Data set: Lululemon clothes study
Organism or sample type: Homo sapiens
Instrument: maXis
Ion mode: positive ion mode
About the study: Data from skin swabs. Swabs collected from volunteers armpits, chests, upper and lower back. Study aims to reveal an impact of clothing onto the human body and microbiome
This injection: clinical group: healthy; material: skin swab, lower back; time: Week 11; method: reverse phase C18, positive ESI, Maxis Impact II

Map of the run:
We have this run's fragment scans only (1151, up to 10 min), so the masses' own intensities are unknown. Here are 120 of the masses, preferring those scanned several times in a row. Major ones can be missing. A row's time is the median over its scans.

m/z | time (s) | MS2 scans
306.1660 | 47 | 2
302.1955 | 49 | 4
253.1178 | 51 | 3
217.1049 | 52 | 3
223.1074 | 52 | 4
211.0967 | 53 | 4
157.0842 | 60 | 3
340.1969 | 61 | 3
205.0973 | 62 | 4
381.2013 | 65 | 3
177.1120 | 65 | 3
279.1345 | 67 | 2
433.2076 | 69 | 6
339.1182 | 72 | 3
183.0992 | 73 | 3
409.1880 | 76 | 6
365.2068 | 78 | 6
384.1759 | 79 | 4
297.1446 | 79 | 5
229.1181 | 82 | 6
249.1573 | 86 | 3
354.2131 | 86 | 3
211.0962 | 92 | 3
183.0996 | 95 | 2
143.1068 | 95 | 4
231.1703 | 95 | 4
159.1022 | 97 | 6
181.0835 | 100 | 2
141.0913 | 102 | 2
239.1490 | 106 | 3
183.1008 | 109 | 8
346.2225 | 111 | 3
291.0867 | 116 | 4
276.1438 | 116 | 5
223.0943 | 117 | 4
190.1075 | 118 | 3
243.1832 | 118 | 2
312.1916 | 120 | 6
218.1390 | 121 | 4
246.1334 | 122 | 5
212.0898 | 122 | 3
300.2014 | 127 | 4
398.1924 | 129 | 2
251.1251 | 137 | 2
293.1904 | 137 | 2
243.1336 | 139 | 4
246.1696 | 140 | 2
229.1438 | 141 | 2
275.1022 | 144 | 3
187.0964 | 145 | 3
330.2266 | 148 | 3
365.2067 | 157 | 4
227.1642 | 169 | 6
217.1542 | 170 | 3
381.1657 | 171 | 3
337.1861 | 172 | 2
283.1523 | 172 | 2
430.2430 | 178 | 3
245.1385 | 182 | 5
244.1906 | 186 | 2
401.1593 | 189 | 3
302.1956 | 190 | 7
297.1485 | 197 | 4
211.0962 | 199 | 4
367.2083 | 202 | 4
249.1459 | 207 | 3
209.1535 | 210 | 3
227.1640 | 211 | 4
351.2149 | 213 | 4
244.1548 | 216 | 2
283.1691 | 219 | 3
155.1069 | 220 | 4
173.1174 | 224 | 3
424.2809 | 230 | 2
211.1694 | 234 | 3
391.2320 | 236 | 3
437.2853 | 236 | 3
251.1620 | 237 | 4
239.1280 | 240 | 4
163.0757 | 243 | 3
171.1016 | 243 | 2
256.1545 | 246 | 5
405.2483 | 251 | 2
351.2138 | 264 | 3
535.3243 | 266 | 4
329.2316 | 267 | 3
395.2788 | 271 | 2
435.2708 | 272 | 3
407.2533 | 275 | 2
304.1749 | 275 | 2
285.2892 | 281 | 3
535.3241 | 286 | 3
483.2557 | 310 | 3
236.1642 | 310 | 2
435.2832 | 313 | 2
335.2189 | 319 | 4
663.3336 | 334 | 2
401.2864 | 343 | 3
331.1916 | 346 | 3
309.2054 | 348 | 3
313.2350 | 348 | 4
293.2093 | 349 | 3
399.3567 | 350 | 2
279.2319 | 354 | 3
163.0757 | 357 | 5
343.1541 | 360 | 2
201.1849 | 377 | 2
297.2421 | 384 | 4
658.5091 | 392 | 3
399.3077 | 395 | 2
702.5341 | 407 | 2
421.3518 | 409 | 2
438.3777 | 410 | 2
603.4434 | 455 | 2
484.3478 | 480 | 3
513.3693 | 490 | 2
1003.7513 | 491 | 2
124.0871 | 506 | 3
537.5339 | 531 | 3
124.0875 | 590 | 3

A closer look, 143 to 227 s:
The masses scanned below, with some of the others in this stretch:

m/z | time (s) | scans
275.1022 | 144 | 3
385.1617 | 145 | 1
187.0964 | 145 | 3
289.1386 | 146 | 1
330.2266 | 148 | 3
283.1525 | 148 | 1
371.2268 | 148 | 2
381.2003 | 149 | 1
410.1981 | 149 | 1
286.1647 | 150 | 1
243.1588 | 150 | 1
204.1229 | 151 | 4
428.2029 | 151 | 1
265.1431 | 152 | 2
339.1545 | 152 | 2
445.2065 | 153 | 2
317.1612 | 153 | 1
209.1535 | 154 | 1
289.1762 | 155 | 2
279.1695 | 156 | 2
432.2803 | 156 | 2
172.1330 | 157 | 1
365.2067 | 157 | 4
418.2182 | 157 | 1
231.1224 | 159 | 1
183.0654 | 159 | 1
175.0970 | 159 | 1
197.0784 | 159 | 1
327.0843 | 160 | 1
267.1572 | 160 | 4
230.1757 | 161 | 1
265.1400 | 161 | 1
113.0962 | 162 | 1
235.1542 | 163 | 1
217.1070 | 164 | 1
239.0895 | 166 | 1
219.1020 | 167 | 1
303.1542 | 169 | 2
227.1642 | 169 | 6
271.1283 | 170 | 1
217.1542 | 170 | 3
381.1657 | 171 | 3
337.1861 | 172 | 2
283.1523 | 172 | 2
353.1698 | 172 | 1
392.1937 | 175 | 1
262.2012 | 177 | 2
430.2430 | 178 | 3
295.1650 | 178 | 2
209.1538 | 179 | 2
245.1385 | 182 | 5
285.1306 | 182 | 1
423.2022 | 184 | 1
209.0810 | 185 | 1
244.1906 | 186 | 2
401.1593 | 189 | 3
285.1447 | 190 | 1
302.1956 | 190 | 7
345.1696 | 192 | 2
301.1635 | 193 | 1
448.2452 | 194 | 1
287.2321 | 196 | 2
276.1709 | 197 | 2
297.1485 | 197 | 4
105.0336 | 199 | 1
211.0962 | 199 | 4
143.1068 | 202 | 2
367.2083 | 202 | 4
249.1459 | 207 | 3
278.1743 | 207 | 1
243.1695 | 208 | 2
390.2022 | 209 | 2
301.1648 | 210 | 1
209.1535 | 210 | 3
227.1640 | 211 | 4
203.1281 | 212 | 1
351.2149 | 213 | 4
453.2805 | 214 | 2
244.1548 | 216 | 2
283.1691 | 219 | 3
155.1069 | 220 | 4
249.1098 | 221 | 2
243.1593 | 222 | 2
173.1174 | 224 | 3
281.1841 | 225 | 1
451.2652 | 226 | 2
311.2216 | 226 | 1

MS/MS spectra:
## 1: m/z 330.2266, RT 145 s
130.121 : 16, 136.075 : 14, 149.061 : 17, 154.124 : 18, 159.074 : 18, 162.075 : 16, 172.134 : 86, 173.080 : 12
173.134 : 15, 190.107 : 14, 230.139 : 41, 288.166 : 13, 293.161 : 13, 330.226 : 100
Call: Ion formula probably C17H32NO5+. A better scan would help confirm this.
Annotated peaks: 130.121: C7H16NO+ | 136.075: C8H10NO+ | 149.061: C9H9O2+ | 154.124: C9H16NO+ | 162.075: C6H12NO4+ | 172.134: C9H18NO2+ | 173.080: C8H13O4+ | 173.134: C13H17+ | 190.107: C8H16NO4+ | 230.139: C11H20NO4+ | 330.226: C17H32NO5+ precursor
Ranked candidates for C17H31NO5 [M+H]+: CCOC(=O)CCC(=O)OC1CC(C)(C)N(CCO)C(C)(C)C1 (in silico) 0.12 | none of these 0.88

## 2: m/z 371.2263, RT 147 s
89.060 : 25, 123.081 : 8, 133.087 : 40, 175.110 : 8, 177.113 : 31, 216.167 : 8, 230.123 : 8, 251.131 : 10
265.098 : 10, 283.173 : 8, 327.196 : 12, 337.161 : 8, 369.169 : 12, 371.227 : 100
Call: Ion formula probably C16H35O9+.

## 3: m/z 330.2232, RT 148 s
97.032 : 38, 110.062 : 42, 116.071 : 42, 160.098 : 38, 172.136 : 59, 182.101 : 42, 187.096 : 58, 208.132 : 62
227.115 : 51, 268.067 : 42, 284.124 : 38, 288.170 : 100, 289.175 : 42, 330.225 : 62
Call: Ion formula probably C17H32NO5+. A better scan would help confirm this. Some main peaks are unassigned, so the spectrum may be mixed.

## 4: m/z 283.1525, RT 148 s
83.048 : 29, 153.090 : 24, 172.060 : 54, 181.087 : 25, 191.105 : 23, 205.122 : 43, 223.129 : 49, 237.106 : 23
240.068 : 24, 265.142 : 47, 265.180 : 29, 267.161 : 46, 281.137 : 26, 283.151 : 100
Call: Ion formula probably C15H23O5+. A better scan would help confirm this.

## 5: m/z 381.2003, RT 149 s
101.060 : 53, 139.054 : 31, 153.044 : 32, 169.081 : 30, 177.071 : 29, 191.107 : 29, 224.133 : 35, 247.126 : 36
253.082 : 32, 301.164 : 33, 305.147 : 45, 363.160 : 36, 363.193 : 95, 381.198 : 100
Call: Losses from the precursor: H2O to 363.193. Candidate ion formulas, none certain: C19H29N2O6+ 0.80. If right, neutral C19H28N2O6, [M+H]+. Under C19H29N2O6+: assigned ions: 363.193 C19H27N2O5+, 305.147 C16H21N2O4+, 301.164 C15H25O6+, 253.082 C11H13N2O5+, 247.126 C10H19N2O5+, 191.107 C12H15O2+, 177.071 C14H9+, 169.081 C4H13N2O5+, 139.054 C11H7+, 101.060 C5H9O2+. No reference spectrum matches.

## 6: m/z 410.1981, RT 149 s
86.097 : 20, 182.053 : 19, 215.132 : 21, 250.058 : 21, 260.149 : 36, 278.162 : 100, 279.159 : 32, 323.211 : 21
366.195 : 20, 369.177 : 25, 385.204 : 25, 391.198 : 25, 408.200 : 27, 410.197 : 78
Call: By mass alone: 86.097 C5H12N+. Formula: undetermined. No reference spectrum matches.

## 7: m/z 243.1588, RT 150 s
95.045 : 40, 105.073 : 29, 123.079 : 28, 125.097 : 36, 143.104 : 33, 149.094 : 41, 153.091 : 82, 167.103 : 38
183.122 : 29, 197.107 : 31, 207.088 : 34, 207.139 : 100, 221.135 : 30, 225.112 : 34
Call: Losses from the precursor: 2 H2O to 207.139. Formula: undetermined. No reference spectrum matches.

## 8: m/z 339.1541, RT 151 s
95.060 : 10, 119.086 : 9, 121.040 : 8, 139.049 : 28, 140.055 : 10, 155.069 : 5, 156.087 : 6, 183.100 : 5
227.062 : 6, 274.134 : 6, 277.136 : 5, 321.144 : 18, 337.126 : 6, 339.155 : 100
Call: Losses from the precursor: H2O to 321.144. Formula: undetermined. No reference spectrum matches.

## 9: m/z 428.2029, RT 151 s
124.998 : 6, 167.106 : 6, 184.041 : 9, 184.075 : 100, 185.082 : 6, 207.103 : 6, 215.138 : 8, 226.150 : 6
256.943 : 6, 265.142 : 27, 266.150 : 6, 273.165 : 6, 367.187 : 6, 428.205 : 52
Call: Tentatively the lipid LPC 9:1;O2 (C17H34NO9P, [M+H]+). A better scan would help confirm this.
Annotated peaks: 167.106: C10H15O2+ | 184.041: C11H6NO2+ | 185.082: C9H13O4+ | 207.103: C12H15O3+ | 265.142: C15H21O4+ | 266.150: C11H25NO4P+ | 367.187: C16H32O7P+ (loss of CH3NO2) | 428.205: C17H35NO9P+ precursor

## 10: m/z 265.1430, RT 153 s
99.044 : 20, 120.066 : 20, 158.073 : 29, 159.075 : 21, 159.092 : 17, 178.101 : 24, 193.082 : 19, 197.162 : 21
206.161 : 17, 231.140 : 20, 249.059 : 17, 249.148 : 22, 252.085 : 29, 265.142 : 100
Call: Ion formula probably C15H21O4+. Some main peaks are unassigned, so the spectrum may be mixed.

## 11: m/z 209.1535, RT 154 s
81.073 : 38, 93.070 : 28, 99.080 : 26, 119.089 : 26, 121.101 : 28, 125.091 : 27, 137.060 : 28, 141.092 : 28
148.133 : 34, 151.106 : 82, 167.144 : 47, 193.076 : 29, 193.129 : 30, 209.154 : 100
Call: Ion formula probably C13H21O2+. Some main peaks are unassigned, so the spectrum may be mixed.

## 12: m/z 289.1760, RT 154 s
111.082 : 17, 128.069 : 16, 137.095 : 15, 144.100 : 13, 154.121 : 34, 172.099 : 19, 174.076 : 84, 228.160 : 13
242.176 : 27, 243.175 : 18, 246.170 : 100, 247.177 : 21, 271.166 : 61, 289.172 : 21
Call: Ion formula probably C13H25N2O5+. A better scan would help confirm this.
Annotated peaks: 111.082: C7H11O+ | 128.069: C6H10NO2+ | 137.095: C9H13O+ | 144.100: C7H14NO2+ | 154.121: C9H16NO+ | 174.076: C7H12NO4+ | 228.160: C12H22NO3+ (loss of CH3NO2) | 246.170: C12H24NO4+ (loss of HNCO) | 271.166: C13H23N2O4+ (loss of H2O)
Ranked candidates for C13H24N2O5 [M+H]+: CCCCC(C)(O)CC(=O)NC(CCC(N)=O)C(=O)O 0.06 | 5-amino-2-(3-hydroxyoctanoylamino)-5-oxopentanoic acid, CCCCCC(O)CC(=O)NC(CCC(N)=O)C(=O)O (in silico) 0.04 | none of these 0.90

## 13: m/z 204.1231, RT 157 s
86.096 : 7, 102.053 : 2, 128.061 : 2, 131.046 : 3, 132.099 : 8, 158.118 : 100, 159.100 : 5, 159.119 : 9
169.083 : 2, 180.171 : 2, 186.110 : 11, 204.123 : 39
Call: Ion formula C9H18NO4+; adduct and structure open. A better scan would help confirm this.
Annotated peaks: 86.096: C5H12N+ | 158.118: C8H16NO2+ (loss of CH2O2) | 204.123: C9H18NO4+ precursor

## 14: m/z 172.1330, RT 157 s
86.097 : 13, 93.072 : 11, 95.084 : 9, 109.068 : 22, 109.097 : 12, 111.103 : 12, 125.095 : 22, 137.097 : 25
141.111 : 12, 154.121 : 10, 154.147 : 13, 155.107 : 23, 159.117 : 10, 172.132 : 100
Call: Ion C9H18NO2+, likely [M+H]+ of C9H17NO2; structure open.
Annotated peaks: 86.097: C5H12N+ (loss of C4H6O2) | 93.072: C7H9+ | 95.084: C7H11+ (loss of C2H7NO2) | 125.095: C8H13O+ (loss of CH5NO) | 137.097: C9H13O+ (loss of H2O + NH3) | 154.121: C9H16NO+ (loss of H2O) | 155.107: C9H15O2+ (loss of NH3) | 172.132: C9H18NO2+ precursor

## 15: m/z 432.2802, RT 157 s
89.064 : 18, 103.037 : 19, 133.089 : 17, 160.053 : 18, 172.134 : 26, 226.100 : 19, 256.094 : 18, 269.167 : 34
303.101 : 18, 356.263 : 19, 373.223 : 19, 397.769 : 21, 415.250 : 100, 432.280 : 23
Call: Ion formula C18H42NO10+; adduct and structure open. A better scan would help confirm this.

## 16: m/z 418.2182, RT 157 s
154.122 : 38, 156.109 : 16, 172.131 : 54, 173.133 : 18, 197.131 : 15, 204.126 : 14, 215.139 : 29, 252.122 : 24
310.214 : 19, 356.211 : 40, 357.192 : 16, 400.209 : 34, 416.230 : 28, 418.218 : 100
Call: Losses from the precursor: H2O to 400.209, C8H13NO5 to 215.139. Formula: undetermined. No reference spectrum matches.

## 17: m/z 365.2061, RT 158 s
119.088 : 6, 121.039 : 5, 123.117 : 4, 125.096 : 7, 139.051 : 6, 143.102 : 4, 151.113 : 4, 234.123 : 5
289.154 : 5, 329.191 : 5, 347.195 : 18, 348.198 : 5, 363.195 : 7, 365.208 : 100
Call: Ion formula probably C19H29N2O5+.
Annotated peaks: 121.039: C6H5N2O+ | 123.117: C9H15+ | 125.096: C8H13O+ | 139.051: C6H7N2O2+ | 151.113: C10H15O+ | 289.154: C16H21N2O3+ (loss of C3H8O2) | 347.195: C19H27N2O4+ (loss of H2O) | 365.208: C19H29N2O5+ precursor
Ranked candidates for C19H30N2O6 [M+H-H2O]+: CC(C)(O)C1CCC(C)(C2CCC(C)(C(O)Cc3c[nH]c([N+](=O)[O-])c3)O2)O1 0.20 | none of these 0.80

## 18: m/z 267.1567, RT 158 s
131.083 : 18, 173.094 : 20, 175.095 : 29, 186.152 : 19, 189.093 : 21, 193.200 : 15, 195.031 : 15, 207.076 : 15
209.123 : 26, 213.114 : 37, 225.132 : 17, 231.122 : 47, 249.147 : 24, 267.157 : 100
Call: Ion formula probably C15H23O4+. A better scan would help confirm this.

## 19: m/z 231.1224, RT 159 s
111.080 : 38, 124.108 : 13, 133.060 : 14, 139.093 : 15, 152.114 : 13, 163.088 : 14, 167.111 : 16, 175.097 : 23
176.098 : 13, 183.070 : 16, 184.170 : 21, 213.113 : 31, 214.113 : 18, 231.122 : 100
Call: Ion formula probably C11H19O5+.

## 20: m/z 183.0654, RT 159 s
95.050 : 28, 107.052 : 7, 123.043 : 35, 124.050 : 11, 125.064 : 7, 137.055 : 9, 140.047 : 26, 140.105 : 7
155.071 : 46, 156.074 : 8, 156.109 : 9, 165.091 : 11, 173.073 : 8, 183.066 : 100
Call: Ion C9H11O4+, likely [M+H]+ of C9H10O4; structure open. A better scan would help confirm this.
Annotated peaks: 95.050: C6H7O+ (loss of C3H4O3) | 123.043: C7H7O2+ (loss of C2H4O2) | 155.071: C8H11O3+ (loss of CO) | 183.066: C9H11O4+ precursor
Ranked candidates for C9H10O4 [M+H]+: Syringaldehyde, COc1cc(C=O)cc(OC)c1O 0.26 | 5-hydroxy-2,4-dimethoxybenzaldehyde, COc1cc(OC)c(C=O)cc1O 0.03 | 4-hydroxy-2,5-dimethoxybenzaldehyde, COc1cc(C=O)c(OC)cc1O 0.03 | none of these 0.68

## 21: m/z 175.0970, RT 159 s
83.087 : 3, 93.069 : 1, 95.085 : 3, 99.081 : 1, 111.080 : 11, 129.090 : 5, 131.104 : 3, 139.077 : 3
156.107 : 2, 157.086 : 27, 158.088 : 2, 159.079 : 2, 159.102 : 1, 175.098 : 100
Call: [M+H]+ of C8H14O4, probably Suberic acid, O=C(O)CCCCCCC(=O)O.
Annotated peaks: 83.087: C6H11+ (loss of C2H4O4) | 93.069: C7H9+ | 95.085: C7H11+ (loss of CH4O4) | 99.081: C6H11O+ (loss of C2H4O3) | 111.080: C7H11O+ (loss of CH2O2 + H2O) | 129.090: C7H13O2+ (loss of CH2O2) | 157.086: C8H13O3+ (loss of H2O) | 175.098: C8H15O4+ precursor
Ranked candidates for C8H14O4 [M+H]+: Suberic acid, O=C(O)CCCCCCC(=O)O 0.76 | none of these 0.24

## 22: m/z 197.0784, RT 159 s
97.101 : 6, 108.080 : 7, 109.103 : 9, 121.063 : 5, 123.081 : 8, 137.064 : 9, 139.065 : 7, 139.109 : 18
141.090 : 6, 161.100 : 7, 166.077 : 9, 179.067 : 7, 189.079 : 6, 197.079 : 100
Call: Elutes with scan 21, and the two masses fit one molecule, C8H14O4, as [M+H]+ there and [M+Na]+ here. That would make the ion C8H14NaO4+.

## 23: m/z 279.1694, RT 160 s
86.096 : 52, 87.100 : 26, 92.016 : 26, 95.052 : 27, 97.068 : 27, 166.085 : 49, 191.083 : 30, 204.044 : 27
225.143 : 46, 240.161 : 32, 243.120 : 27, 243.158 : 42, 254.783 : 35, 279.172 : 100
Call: Ion formula C15H23N2O3+; adduct and structure open. A better scan would help confirm this. Some main peaks are unassigned, so the spectrum may be mixed.

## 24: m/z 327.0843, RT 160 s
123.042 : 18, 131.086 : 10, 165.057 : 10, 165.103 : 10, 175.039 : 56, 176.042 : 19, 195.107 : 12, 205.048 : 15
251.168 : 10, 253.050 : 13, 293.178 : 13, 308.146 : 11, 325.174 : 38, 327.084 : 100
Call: Ion formula probably C18H15O6+. A better scan would help confirm this.

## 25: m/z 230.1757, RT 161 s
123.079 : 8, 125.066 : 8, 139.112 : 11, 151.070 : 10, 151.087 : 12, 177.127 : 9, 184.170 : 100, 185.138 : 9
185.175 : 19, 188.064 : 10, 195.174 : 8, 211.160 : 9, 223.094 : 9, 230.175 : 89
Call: Ion C12H24NO3+, likely [M+H]+ of C12H23NO3; structure open.
Annotated peaks: 123.079: C8H11O+ | 139.112: C9H15O+ (loss of C3H9NO2) | 177.127: C12H17O+ (loss of 2 H2O + NH3) | 184.170: C11H22NO+ (loss of CH2O2) | 230.175: C12H24NO3+ precursor

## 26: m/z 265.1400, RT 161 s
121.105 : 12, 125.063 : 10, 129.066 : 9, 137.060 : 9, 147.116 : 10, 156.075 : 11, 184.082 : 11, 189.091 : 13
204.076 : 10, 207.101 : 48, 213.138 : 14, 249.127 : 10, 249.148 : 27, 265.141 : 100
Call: Ion formula probably C15H21O4+. A better scan would help confirm this.

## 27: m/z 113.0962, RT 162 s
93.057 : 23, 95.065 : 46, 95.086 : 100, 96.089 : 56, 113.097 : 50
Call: Ion C7H13O+, likely [M+H]+ of C7H12O; structure open.

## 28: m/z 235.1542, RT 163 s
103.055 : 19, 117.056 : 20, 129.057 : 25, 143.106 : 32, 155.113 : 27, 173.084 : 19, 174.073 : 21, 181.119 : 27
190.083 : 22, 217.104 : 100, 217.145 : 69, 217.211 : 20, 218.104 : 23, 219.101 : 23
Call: Ion formula C11H23O5+; adduct and structure open. A better scan would help confirm this. Some main peaks are unassigned, so the spectrum may be mixed.

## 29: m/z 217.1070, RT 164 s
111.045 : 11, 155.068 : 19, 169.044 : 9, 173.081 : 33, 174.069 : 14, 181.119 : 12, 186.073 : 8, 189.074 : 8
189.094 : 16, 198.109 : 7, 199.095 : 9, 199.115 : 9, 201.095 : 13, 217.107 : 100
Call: Ion formula probably C9H14N4NaO+. A better scan would help confirm this.

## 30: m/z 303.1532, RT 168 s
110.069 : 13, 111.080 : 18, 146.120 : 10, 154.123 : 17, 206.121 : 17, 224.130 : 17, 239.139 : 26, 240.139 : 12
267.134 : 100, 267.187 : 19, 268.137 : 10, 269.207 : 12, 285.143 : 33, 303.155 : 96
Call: Losses from the precursor: H2O to 285.143, 2 H2O to 267.134, CH2O2 + H2O to 239.139. Formula: undetermined. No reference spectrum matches.

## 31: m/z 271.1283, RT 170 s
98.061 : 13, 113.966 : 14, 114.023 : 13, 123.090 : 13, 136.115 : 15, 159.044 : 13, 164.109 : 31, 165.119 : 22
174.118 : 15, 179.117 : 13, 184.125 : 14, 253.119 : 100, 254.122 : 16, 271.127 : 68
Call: Losses from the precursor: H2O to 253.119. Candidate ion formulas, none certain: C12H19N2O5+ 0.65. If right, neutral C12H18N2O5, [M+H]+. Under C12H19N2O5+: fragment formulas: 253.119 C12H17N2O4+, 179.117 C10H15N2O+, 164.109 C10H14NO+, 159.044 C10H7O2+, 98.061 C5H8NO+. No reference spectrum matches.

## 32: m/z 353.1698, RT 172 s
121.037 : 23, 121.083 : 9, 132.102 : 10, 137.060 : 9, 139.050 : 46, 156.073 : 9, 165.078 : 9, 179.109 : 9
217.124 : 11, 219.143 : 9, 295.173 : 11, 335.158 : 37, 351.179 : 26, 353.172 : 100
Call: Losses from the precursor: H2O to 335.158. Formula: undetermined. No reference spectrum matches.

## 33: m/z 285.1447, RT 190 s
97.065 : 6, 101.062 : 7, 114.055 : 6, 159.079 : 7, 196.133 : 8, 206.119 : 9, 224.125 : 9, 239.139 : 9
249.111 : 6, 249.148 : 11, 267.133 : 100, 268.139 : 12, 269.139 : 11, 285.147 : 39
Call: Losses from the precursor: H2O to 267.133. Candidate ion formulas, none certain: C13H21N2O5+ 0.89. If right, neutral C13H20N2O5, [M+H]+. Under C13H21N2O5+: assigned product ions: 267.133 C13H19N2O4+, 239.139 C12H19N2O3+, 206.119 C12H16NO2+, 196.133 C11H18NO2+, 159.079 C11H11O+, 114.055 C5H8NO2+, 101.062 C5H9O2+, 97.065 C6H9O+. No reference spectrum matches.

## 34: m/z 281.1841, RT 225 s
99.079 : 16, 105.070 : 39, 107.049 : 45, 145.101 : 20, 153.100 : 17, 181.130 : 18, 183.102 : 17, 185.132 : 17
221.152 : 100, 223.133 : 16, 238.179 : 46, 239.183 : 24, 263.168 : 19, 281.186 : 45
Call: Losses from the precursor: HNCO to 238.179. Candidate ion formulas, none certain: C15H25N2O3+ 0.16. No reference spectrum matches.

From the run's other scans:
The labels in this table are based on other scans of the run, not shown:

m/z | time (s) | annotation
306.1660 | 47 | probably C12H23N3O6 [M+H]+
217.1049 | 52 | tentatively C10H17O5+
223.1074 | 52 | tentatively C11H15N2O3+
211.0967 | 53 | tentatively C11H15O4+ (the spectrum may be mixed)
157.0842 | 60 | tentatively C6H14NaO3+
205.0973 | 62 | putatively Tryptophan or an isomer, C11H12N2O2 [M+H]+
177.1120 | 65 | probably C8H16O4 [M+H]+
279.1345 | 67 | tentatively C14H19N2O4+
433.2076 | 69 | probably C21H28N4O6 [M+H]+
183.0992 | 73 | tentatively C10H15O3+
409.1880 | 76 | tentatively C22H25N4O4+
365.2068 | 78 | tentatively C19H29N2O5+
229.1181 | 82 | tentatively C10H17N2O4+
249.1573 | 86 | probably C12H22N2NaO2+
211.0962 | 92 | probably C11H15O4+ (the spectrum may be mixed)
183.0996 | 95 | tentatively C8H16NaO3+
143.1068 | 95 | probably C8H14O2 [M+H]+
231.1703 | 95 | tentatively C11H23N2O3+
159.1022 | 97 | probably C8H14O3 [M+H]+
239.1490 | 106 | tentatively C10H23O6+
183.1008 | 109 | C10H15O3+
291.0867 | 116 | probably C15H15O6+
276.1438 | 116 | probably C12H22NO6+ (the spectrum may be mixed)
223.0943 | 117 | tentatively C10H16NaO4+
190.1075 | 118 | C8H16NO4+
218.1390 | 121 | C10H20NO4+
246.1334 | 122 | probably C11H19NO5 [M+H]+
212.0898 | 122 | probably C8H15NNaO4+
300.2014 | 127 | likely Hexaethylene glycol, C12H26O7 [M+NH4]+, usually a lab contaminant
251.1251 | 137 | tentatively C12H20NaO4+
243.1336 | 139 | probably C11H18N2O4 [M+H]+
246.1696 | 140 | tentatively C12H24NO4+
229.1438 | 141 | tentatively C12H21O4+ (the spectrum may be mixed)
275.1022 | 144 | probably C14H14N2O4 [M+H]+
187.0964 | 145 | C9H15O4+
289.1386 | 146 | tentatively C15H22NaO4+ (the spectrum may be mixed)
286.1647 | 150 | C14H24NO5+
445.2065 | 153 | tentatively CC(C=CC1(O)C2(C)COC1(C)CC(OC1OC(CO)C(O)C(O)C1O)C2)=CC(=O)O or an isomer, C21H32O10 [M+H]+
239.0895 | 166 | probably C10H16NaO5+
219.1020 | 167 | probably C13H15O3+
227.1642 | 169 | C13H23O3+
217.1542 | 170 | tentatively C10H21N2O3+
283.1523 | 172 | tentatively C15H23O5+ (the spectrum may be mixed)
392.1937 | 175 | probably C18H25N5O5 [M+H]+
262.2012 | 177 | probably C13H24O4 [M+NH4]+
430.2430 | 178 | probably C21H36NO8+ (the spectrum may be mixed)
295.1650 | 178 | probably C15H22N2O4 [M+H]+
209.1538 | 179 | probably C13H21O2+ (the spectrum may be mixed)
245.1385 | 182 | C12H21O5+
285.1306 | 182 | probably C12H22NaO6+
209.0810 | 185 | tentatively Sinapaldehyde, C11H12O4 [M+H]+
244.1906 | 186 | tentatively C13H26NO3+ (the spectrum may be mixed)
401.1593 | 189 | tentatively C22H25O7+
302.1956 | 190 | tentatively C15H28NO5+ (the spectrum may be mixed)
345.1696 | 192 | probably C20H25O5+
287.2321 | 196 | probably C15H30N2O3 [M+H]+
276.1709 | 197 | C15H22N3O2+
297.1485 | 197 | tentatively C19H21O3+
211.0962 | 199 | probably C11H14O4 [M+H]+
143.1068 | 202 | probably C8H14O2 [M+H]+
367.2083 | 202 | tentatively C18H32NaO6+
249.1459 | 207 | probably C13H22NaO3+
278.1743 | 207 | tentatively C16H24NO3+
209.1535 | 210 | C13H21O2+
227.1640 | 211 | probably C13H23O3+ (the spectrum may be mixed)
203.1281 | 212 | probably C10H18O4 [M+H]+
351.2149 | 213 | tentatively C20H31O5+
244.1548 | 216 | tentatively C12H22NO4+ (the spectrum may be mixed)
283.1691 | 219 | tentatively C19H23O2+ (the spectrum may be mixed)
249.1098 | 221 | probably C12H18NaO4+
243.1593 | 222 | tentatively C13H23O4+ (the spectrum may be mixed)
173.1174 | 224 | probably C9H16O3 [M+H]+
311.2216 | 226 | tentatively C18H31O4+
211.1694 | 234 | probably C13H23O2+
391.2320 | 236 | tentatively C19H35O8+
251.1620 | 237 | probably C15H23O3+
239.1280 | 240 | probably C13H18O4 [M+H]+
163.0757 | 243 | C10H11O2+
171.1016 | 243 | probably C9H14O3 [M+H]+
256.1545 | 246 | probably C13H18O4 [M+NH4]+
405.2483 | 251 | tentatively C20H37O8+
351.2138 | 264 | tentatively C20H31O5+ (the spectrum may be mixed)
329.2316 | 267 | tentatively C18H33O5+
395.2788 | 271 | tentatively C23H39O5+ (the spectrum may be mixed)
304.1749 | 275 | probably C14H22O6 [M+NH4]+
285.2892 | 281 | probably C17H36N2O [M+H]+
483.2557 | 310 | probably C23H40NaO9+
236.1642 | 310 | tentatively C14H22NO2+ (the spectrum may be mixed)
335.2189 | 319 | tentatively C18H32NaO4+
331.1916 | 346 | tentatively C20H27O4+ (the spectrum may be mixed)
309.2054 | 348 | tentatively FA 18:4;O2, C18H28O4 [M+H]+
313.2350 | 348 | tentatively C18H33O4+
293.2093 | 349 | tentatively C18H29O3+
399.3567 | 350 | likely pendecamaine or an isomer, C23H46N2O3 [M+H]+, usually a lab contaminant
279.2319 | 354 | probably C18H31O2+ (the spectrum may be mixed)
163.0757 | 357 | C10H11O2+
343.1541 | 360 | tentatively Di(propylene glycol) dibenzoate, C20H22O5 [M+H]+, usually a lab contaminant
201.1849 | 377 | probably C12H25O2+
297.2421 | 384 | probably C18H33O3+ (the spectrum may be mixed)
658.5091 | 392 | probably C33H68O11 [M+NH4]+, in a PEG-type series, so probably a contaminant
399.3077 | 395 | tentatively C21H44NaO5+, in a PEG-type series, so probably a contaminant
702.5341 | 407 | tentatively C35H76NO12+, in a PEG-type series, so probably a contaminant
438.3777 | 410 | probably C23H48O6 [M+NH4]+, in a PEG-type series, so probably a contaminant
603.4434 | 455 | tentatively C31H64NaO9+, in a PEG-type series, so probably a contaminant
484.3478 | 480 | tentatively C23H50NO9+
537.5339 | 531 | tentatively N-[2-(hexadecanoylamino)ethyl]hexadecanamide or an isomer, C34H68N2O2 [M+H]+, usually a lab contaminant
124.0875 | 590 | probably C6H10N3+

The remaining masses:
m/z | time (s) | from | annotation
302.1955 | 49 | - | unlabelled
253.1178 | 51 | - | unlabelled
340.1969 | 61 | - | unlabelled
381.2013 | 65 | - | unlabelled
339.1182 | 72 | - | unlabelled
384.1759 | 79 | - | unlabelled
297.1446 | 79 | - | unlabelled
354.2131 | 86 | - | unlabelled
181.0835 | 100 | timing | probably [M+Na]+ of the molecule that gives 159.1022 (C8H14O3)
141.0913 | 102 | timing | probably [M+H-H2O]+ of the molecule that gives 159.1022 (C8H14O3)
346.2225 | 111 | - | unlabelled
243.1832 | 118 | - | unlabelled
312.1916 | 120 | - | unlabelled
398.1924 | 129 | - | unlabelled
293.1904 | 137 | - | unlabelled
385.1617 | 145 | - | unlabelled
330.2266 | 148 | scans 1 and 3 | tentatively C17H32NO5+
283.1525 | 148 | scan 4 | tentatively C15H23O5+
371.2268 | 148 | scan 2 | tentatively C16H35O9+
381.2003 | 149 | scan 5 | unlabelled
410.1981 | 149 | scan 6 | unlabelled
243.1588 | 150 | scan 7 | unlabelled
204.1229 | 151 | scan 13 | probably C9H18NO4+
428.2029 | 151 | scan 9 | tentatively LPC 9:1;O2, C17H34NO9P [M+H]+
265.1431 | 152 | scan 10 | tentatively C15H21O4+ (the spectrum may be mixed)
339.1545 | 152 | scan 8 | unlabelled
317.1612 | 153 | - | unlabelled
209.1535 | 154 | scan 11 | tentatively C13H21O2+ (the spectrum may be mixed)
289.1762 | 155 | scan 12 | tentatively C13H25N2O5+
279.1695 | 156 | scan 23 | probably C15H23N2O3+ (the spectrum may be mixed)
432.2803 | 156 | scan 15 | probably C18H42NO10+
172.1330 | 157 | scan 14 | probably C9H17NO2 [M+H]+
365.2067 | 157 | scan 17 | tentatively C19H29N2O5+
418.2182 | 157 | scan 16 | unlabelled
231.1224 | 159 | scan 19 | tentatively C11H19O5+
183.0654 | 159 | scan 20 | probably C9H10O4 [M+H]+
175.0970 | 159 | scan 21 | likely Suberic acid, C8H14O4 [M+H]+
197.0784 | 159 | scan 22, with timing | probably [M+Na]+ of the molecule that gives 175.0970 (likely Suberic acid)
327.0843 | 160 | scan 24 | tentatively C18H15O6+
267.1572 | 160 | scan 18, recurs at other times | tentatively C15H23O4+ (perhaps background, or a peak's tail)
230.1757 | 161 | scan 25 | probably C12H23NO3 [M+H]+
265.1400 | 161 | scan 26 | tentatively C15H21O4+
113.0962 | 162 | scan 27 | probably C7H12O [M+H]+
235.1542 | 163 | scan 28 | probably C11H23O5+ (the spectrum may be mixed)
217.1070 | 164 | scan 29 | tentatively C9H14N4NaO+
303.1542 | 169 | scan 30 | unlabelled
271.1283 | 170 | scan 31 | unlabelled
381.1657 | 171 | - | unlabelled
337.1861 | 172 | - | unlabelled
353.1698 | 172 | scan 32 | unlabelled
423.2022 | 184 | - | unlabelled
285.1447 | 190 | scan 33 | unlabelled
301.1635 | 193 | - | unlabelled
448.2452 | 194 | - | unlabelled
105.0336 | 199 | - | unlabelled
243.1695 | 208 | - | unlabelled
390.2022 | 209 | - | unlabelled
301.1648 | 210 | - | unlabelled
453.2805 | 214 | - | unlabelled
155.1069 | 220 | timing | probably [M+H-H2O]+ of the molecule that gives 173.1174 (C9H16O3)
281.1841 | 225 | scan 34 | unlabelled
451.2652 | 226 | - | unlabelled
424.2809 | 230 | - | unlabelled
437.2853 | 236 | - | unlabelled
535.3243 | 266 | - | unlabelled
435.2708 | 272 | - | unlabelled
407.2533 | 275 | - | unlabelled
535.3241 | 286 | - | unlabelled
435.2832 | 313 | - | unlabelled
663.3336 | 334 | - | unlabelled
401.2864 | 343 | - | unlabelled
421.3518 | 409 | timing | probably [M+H]+ of the molecule that gives 438.3777 (C23H48O6), in a PEG-type series, so probably a contaminant
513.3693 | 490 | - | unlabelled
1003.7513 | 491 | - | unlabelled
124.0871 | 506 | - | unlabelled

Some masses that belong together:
- At 97 s, 3 masses probably come from one molecule, C8H14O3: 159.1022 [M+H]+, 181.0835 [M+Na]+ and 141.0913 [M+H-H2O]+.
- At 159 s, 2 masses probably come from one molecule, likely Suberic acid (C8H14O4): 175.0970 [M+H]+ and 197.0784 [M+Na]+.
- At 224 s, 2 masses probably come from one molecule, C9H16O3: 173.1174 [M+H]+ and 155.1069 [M+H-H2O]+.
- At 410 s, 2 masses probably come from one molecule, C23H48O6, in a PEG-type series, so probably a contaminant: 438.3777 [M+NH4]+ and 421.3518 [M+H]+.